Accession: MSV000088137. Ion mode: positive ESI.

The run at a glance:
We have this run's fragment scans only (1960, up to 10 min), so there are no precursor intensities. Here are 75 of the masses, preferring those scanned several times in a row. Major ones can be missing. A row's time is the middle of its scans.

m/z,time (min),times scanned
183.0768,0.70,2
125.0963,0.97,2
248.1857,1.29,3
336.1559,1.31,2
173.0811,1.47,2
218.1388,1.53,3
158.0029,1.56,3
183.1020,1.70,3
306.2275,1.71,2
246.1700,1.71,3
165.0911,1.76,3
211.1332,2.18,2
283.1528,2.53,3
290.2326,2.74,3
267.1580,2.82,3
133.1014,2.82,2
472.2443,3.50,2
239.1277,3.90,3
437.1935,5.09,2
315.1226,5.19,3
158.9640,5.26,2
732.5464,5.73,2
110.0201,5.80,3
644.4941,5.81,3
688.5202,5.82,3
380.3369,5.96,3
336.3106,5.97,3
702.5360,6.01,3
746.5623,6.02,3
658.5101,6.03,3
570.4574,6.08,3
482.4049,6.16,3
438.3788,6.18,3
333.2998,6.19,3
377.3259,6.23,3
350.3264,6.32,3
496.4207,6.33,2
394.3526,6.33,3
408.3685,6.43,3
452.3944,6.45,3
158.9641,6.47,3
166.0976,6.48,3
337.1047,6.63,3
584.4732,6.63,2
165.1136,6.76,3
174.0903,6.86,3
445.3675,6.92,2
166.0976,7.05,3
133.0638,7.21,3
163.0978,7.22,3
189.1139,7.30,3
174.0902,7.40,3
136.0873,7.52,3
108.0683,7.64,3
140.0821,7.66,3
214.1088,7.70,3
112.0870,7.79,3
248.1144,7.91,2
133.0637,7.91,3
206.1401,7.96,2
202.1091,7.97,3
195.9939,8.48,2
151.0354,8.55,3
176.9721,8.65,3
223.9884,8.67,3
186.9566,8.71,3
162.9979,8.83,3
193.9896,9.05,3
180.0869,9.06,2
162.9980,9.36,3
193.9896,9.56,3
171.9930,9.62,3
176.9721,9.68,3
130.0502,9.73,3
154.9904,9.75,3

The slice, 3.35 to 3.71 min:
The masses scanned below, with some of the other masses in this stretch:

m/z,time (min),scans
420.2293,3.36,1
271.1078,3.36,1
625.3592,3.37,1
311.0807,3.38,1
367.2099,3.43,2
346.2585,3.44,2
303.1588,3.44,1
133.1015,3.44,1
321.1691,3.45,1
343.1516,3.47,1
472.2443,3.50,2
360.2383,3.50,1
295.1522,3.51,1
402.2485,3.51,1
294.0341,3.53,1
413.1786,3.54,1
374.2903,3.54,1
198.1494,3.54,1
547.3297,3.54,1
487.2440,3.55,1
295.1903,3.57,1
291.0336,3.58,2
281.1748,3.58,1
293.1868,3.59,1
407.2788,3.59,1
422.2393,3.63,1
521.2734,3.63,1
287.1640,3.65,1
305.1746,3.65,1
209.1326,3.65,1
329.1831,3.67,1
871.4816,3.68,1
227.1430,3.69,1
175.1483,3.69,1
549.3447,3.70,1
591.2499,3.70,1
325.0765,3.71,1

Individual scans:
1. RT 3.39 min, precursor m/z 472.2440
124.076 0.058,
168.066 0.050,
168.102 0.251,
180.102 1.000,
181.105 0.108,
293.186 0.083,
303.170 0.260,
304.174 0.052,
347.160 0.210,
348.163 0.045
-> Ion formula probably C25H34N3O6+.
Annotated peaks: m/z 124.076 C7H10NO+ | m/z 168.066 C8H10NO3+ | m/z 168.102 C9H14NO2+ | m/z 180.102 C10H14NO2+ | m/z 293.186 C16H25N2O3+ | m/z 303.170 C17H23N2O3+ | m/z 347.160 C18H23N2O5+

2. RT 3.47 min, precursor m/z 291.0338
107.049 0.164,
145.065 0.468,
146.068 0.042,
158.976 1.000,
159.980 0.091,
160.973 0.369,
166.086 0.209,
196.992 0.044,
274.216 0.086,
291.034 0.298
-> Ion formula probably C16H13Cl2O+.
Annotated peaks: m/z 107.049 C7H7O+ | m/z 145.065 C10H9O+ | m/z 158.976 C7H5Cl2+ | m/z 196.992 C10H7Cl2+ | m/z 291.034 precursor

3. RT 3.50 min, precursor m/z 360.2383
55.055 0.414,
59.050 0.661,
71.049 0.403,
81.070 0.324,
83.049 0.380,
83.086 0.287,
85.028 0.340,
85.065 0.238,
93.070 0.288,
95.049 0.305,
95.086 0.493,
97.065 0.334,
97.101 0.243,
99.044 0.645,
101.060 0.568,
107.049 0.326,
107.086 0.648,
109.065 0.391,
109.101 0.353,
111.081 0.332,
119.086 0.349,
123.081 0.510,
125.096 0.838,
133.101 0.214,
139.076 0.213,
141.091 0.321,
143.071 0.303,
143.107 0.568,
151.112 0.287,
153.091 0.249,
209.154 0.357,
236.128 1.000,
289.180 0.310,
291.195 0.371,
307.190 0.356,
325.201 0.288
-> C18H34NO6+; most likely C18H30O6 as [M+NH4]+. No structure assigned.
Annotated peaks: m/z 55.055 C4H7+ | m/z 59.050 C3H7O+ | m/z 71.049 C4H7O+ | m/z 81.070 C6H9+ | m/z 83.049 C5H7O+ | m/z 83.086 C6H11+ | m/z 85.028 C4H5O2+ | m/z 85.065 C5H9O+ | m/z 93.070 C7H9+ | m/z 95.049 C6H7O+ | m/z 95.086 C7H11+ | m/z 97.065 C6H9O+ | m/z 97.101 C7H13+ | m/z 99.044 C5H7O2+ | m/z 101.060 C5H9O2+ | m/z 107.049 C7H7O+ | m/z 107.086 C8H11+ | m/z 109.065 C7H9O+ | m/z 109.101 C8H13+ | m/z 111.081 C7H11O+ | m/z 119.086 C9H11+ | m/z 123.081 C8H11O+ | m/z 125.096 C8H13O+ | m/z 133.101 C10H13+ | m/z 139.076 C8H11O2+ | m/z 141.091 C8H13O2+ | m/z 143.071 C7H11O3+ | m/z 143.107 C8H15O2+ | m/z 151.112 C10H15O+ | m/z 153.091 C9H13O2+ | m/z 209.154 C13H21O2+ | m/z 289.180 C18H25O3+ | m/z 307.190 C18H27O4+ | m/z 325.201 C18H29O5+

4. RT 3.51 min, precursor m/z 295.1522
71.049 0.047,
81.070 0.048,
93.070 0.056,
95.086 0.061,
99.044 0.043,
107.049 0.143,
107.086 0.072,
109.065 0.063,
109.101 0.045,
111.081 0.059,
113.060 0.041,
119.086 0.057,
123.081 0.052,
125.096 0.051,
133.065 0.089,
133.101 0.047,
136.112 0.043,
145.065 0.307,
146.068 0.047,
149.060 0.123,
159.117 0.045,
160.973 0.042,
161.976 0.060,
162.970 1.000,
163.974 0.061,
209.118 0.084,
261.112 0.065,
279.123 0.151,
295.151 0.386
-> Ion formula probably C14H24NaO5+. This ion alone may not settle the call.

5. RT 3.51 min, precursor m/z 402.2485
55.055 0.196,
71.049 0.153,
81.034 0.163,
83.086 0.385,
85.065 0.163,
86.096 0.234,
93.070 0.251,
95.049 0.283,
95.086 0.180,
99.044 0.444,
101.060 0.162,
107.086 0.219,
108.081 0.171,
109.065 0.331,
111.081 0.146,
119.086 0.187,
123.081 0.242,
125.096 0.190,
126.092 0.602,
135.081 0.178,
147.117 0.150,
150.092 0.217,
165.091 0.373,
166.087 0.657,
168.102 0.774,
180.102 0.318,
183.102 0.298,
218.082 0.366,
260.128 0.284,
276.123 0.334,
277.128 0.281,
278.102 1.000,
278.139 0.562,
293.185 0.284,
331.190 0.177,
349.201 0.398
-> Ion formula probably C20H36NO7+. This scan alone may not settle the call.
Annotated peaks: m/z 55.055 C4H7+ | m/z 71.049 C4H7O+ | m/z 81.034 C5H5O+ | m/z 83.086 C6H11+ | m/z 85.065 C5H9O+ | m/z 93.070 C7H9+ | m/z 95.049 C6H7O+ | m/z 95.086 C7H11+ | m/z 99.044 C5H7O2+ | m/z 101.060 C5H9O2+ | m/z 107.086 C8H11+ | m/z 109.065 C7H9O+ | m/z 111.081 C7H11O+ | m/z 119.086 C9H11+ | m/z 123.081 C8H11O+ | m/z 125.096 C8H13O+ | m/z 135.081 C9H11O+ | m/z 147.117 C11H15+ | m/z 150.092 C9H12NO+ | m/z 165.091 C10H13O2+ | m/z 166.087 C9H12NO2+ | m/z 168.102 C9H14NO2+ | m/z 180.102 C10H14NO2+ | m/z 183.102 C10H15O3+ | m/z 218.082 C12H12NO3+ | m/z 277.128 C12H21O7+ | m/z 331.190 C20H27O4+ | m/z 349.201 C20H29O5+

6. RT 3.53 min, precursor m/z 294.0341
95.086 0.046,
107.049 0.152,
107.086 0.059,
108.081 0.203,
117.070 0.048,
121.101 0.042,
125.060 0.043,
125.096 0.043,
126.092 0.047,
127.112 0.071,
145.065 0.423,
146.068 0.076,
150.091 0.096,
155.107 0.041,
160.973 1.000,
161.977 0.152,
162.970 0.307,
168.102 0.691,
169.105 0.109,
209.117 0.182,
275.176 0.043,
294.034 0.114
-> No confident match or formula.

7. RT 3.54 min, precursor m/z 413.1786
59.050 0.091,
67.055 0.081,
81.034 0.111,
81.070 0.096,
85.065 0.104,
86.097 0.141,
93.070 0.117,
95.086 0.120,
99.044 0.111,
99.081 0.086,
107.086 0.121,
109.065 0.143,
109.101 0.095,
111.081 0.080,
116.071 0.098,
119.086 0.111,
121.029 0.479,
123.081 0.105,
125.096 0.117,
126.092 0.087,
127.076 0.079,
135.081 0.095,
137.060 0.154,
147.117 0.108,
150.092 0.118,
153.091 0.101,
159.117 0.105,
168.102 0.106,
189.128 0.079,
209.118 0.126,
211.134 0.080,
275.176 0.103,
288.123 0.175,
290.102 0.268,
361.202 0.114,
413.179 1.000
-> By mass alone: 159.117 C12H15+, 150.092 C9H12NO+, 147.117 C11H15+, 137.060 C8H9O2+, 135.081 C9H11O+, 127.076 C7H11O2+, 126.092 C7H12NO+, 125.096 C8H13O+, 123.081 C8H11O+, 119.086 C9H11+, 116.071 C5H10NO2+, 111.081 C7H11O+, 109.101 C8H13+, 109.065 C7H9O+, 107.086 C8H11+, 99.081 C6H11O+, 99.044 C5H7O2+, 95.086 C7H11+, 93.070 C7H9+, 86.097 C5H12N+, 85.065 C5H9O+, 81.070 C6H9+, 81.034 C5H5O+, 67.055 C5H7+, 59.050 C3H7O+. Possible markers: 86.097 (leucine or isoleucine immonium).

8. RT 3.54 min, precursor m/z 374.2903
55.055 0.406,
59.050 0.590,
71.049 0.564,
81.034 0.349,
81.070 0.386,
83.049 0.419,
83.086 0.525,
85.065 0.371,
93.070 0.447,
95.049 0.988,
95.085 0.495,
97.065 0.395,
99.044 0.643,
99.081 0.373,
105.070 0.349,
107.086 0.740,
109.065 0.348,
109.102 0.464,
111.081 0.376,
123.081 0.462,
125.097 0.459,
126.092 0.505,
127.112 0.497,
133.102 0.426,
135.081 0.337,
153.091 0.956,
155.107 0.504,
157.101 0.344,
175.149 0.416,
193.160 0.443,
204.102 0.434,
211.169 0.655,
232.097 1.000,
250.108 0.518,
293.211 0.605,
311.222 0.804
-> The ion is C20H40NO5+.
Annotated peaks: m/z 55.055 C4H7+ | m/z 59.050 C3H7O+ | m/z 71.049 C4H7O+ | m/z 81.034 C5H5O+ | m/z 81.070 C6H9+ | m/z 83.049 C5H7O+ | m/z 83.086 C6H11+ | m/z 85.065 C5H9O+ | m/z 93.070 C7H9+ | m/z 95.049 C6H7O+ | m/z 95.085 C7H11+ | m/z 97.065 C6H9O+ | m/z 99.044 C5H7O2+ | m/z 99.081 C6H11O+ | m/z 105.070 C8H9+ | m/z 107.086 C8H11+ | m/z 109.065 C7H9O+ | m/z 109.102 C8H13+ | m/z 111.081 C7H11O+ | m/z 123.081 C8H11O+ | m/z 125.097 C8H13O+ | m/z 127.112 C8H15O+ | m/z 133.102 C10H13+ | m/z 135.081 C9H11O+ | m/z 153.091 C9H13O2+ | m/z 155.107 C9H15O2+ | m/z 157.101 C12H13+ | m/z 175.149 C13H19+ | m/z 193.160 C13H21O+ | m/z 211.169 C13H23O2+ | m/z 293.211 C18H29O3+ | m/z 311.222 C18H31O4+

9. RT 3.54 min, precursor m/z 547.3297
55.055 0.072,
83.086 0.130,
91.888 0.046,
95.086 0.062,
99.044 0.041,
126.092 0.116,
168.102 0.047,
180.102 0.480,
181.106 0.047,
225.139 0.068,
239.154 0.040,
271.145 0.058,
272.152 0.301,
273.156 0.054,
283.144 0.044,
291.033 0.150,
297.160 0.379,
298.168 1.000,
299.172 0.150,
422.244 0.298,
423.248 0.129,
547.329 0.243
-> Ion formula probably C32H43N4O4+. This scan alone may not settle the call.
Annotated peaks: m/z 55.055 C4H7+ | m/z 83.086 C6H11+ | m/z 95.086 C7H11+ | m/z 99.044 C5H7O2+ | m/z 126.092 C7H12NO+ | m/z 168.102 C9H14NO2+ | m/z 180.102 C10H14NO2+ | m/z 225.139 C15H17N2+ | m/z 239.154 C16H19N2+ | m/z 271.145 C16H19N2O2+ | m/z 272.152 C16H20N2O2+• | m/z 283.144 C17H19N2O2+ | m/z 297.160 C18H21N2O2+ | m/z 298.168 C18H22N2O2+• | m/z 422.244 C25H32N3O3+ | m/z 547.329 precursor

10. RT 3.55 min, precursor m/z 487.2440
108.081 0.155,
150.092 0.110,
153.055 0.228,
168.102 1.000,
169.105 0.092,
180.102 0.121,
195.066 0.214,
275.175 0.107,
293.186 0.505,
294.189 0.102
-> By mass alone: 153.055 C8H9O3+, 150.092 C9H12NO+, 108.081 C7H10N+.

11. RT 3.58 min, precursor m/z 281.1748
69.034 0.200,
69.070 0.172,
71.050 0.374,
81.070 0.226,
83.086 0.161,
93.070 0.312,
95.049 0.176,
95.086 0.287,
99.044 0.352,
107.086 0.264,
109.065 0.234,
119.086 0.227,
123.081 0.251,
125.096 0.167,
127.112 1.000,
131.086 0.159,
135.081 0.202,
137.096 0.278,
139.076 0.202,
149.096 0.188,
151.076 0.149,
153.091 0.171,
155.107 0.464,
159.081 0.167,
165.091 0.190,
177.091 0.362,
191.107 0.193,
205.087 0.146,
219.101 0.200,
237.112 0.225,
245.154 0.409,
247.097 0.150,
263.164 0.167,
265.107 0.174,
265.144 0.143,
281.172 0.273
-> The ion is C16H25O4+.
Annotated peaks: m/z 69.034 C4H5O+ | m/z 69.070 C5H9+ | m/z 71.050 C4H7O+ | m/z 81.070 C6H9+ | m/z 83.086 C6H11+ | m/z 93.070 C7H9+ | m/z 95.049 C6H7O+ | m/z 95.086 C7H11+ | m/z 99.044 C5H7O2+ | m/z 107.086 C8H11+ | m/z 109.065 C7H9O+ | m/z 119.086 C9H11+ | m/z 123.081 C8H11O+ | m/z 125.096 C8H13O+ | m/z 127.112 C8H15O+ | m/z 131.086 C10H11+ | m/z 135.081 C9H11O+ | m/z 137.096 C9H13O+ | m/z 139.076 C8H11O2+ | m/z 149.096 C10H13O+ | m/z 151.076 C9H11O2+ | m/z 153.091 C9H13O2+ | m/z 155.107 C9H15O2+ | m/z 165.091 C10H13O2+ | m/z 177.091 C11H13O2+ | m/z 191.107 C12H15O2+ | m/z 219.101 C13H15O3+ | m/z 237.112 C13H17O4+ | m/z 245.154 C16H21O2+ | m/z 263.164 C16H23O3+ | m/z 265.144 C15H21O4+ | m/z 281.172 precursor

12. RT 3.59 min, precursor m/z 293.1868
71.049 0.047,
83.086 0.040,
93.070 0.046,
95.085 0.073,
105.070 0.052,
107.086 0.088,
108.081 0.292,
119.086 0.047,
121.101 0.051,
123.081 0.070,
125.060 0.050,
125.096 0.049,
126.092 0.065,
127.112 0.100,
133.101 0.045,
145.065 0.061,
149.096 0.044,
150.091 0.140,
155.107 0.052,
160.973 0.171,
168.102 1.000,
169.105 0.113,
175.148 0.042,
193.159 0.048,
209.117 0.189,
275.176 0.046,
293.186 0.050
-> Candidate ion formulas, none certain: C16H25N2O3+ 0.62. If right, neutral C16H24N2O3, [M+H]+. Assuming C16H25N2O3+: assigned product ions: 275.176 C16H23N2O2+, 209.117 C12H17O3+, 193.159 C13H21O+, 175.148 C13H19+, 168.102 C9H14NO2+, 155.107 C9H15O2+, 150.091 C9H12NO+, 149.096 C10H13O+, 145.065 C10H9O+, 133.101 C10H13+, 127.112 C8H15O+, 126.092 C7H12NO+, 125.096 C8H13O+, 125.060 C7H9O2+, 123.081 C8H11O+, 121.101 C9H13+, 119.086 C9H11+, 108.081 C7H10N+, 107.086 C8H11+, 105.070 C8H9+, 95.085 C7H11+, 93.070 C7H9+, 83.086 C6H11+, 71.049 C4H7O+.

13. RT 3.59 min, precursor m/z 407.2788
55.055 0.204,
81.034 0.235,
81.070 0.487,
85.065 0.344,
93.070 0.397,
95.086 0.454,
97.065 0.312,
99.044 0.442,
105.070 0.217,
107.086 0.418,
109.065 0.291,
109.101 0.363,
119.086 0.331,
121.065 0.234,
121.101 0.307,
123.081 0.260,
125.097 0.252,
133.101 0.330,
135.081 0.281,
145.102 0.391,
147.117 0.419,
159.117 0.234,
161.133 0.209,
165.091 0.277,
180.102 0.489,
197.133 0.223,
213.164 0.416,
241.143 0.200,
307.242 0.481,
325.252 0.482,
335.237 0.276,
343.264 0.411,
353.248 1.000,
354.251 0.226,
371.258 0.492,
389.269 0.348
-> Losses from the precursor: H2O to 389.269, 2 H2O to 371.258, 3 H2O to 353.248, CH2O2 + H2O to 343.264. By mass alone: 165.091 C10H13O2+, 161.133 C12H17+, 159.117 C12H15+, 147.117 C11H15+, 145.102 C11H13+, 135.081 C9H11O+, 133.101 C10H13+, 125.097 C8H13O+, 123.081 C8H11O+, 121.101 C9H13+, 121.065 C8H9O+, 119.086 C9H11+, 109.101 C8H13+, 109.065 C7H9O+, 107.086 C8H11+, 105.070 C8H9+, 99.044 C5H7O2+, 97.065 C6H9O+, 95.086 C7H11+, 93.070 C7H9+, 85.065 C5H9O+, 81.070 C6H9+, 81.034 C5H5O+, 55.055 C4H7+.

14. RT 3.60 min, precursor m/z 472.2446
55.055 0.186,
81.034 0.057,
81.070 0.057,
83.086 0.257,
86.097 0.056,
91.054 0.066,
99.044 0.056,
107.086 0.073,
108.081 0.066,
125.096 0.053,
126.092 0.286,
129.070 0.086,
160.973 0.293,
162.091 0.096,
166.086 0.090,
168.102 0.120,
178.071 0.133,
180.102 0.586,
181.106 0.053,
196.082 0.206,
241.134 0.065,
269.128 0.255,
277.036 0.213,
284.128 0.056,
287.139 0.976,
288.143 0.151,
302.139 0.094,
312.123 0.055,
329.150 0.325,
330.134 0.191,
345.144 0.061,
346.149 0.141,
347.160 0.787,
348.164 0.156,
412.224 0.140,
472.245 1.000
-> C25H34N3O6+; most likely C25H33N3O6 as [M+H]+. No structure assigned. Class: Tetrapyrroles and derivatives.
Annotated peaks: m/z 55.055 C4H7+ | m/z 81.034 C5H5O+ | m/z 81.070 C6H9+ | m/z 83.086 C6H11+ | m/z 86.097 C5H12N+ | m/z 91.054 C7H7+ | m/z 99.044 C5H7O2+ | m/z 107.086 C8H11+ | m/z 108.081 C7H10N+ | m/z 125.096 C8H13O+ | m/z 126.092 C7H12NO+ | m/z 129.070 C10H9+ | m/z 162.091 C10H12NO+ | m/z 166.086 C9H12NO2+ | m/z 168.102 C9H14NO2+ | m/z 178.071 C6H12NO5+ | m/z 180.102 C10H14NO2+ | m/z 196.082 C6H14NO6+ | m/z 241.134 C15H17N2O+ | m/z 269.128 C16H17N2O2+ | m/z 284.128 C17H18NO3+ | m/z 287.139 C16H19N2O3+ | m/z 302.139 C17H20NO4+ | m/z 312.123 C18H18NO4+ | m/z 329.150 C18H21N2O4+ | m/z 330.134 C18H20NO5+ | m/z 345.144 C18H21N2O5+ | m/z 347.160 C18H23N2O5+ | m/z 412.224 C23H30N3O4+ | m/z 472.245 precursor

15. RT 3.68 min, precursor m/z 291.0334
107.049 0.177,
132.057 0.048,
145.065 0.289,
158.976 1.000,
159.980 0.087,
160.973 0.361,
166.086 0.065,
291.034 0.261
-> Ion formula probably C16H13Cl2O+.
Annotated peaks: m/z 107.049 C7H7O+ | m/z 145.065 C10H9O+ | m/z 158.976 C7H5Cl2+ | m/z 291.034 precursor

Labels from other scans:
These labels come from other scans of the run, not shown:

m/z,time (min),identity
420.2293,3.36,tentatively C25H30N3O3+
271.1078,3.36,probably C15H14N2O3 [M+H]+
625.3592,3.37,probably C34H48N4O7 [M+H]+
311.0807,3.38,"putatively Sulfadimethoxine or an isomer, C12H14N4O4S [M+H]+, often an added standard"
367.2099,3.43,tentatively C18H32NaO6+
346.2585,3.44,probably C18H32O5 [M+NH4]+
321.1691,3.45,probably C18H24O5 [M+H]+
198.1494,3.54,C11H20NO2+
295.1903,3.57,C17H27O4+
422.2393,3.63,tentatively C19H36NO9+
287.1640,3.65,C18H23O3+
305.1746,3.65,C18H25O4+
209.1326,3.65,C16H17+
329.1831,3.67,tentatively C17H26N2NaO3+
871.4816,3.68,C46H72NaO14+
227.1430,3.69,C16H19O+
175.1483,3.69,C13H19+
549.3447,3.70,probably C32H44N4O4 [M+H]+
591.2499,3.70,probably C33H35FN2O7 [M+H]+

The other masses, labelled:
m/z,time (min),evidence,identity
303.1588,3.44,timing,probably [M+H-H2O]+ of the molecule that gives 321.1691 (C18H24O5)
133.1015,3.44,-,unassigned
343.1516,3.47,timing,probably [M+Na]+ of the molecule that gives 321.1691 (C18H24O5)
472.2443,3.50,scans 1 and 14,probably C25H33N3O6 [M+H]+
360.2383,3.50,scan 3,probably C18H30O6 [M+NH4]+
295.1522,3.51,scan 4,tentatively C14H24NaO5+
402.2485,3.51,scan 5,tentatively C20H36NO7+
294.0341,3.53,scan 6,unassigned
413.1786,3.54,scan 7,unassigned
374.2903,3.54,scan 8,C20H40NO5+
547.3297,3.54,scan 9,tentatively C32H43N4O4+
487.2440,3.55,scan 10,unassigned
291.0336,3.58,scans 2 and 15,tentatively C16H13Cl2O+
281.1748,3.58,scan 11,C16H25O4+
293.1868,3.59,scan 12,unassigned
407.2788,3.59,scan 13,unassigned
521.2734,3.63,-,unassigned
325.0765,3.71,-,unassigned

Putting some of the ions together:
- At 3.45 min, 3 masses probably come from one molecule, C18H24O5: 321.1691 [M+H]+, 343.1516 [M+Na]+ and 303.1588 [M+H-H2O]+.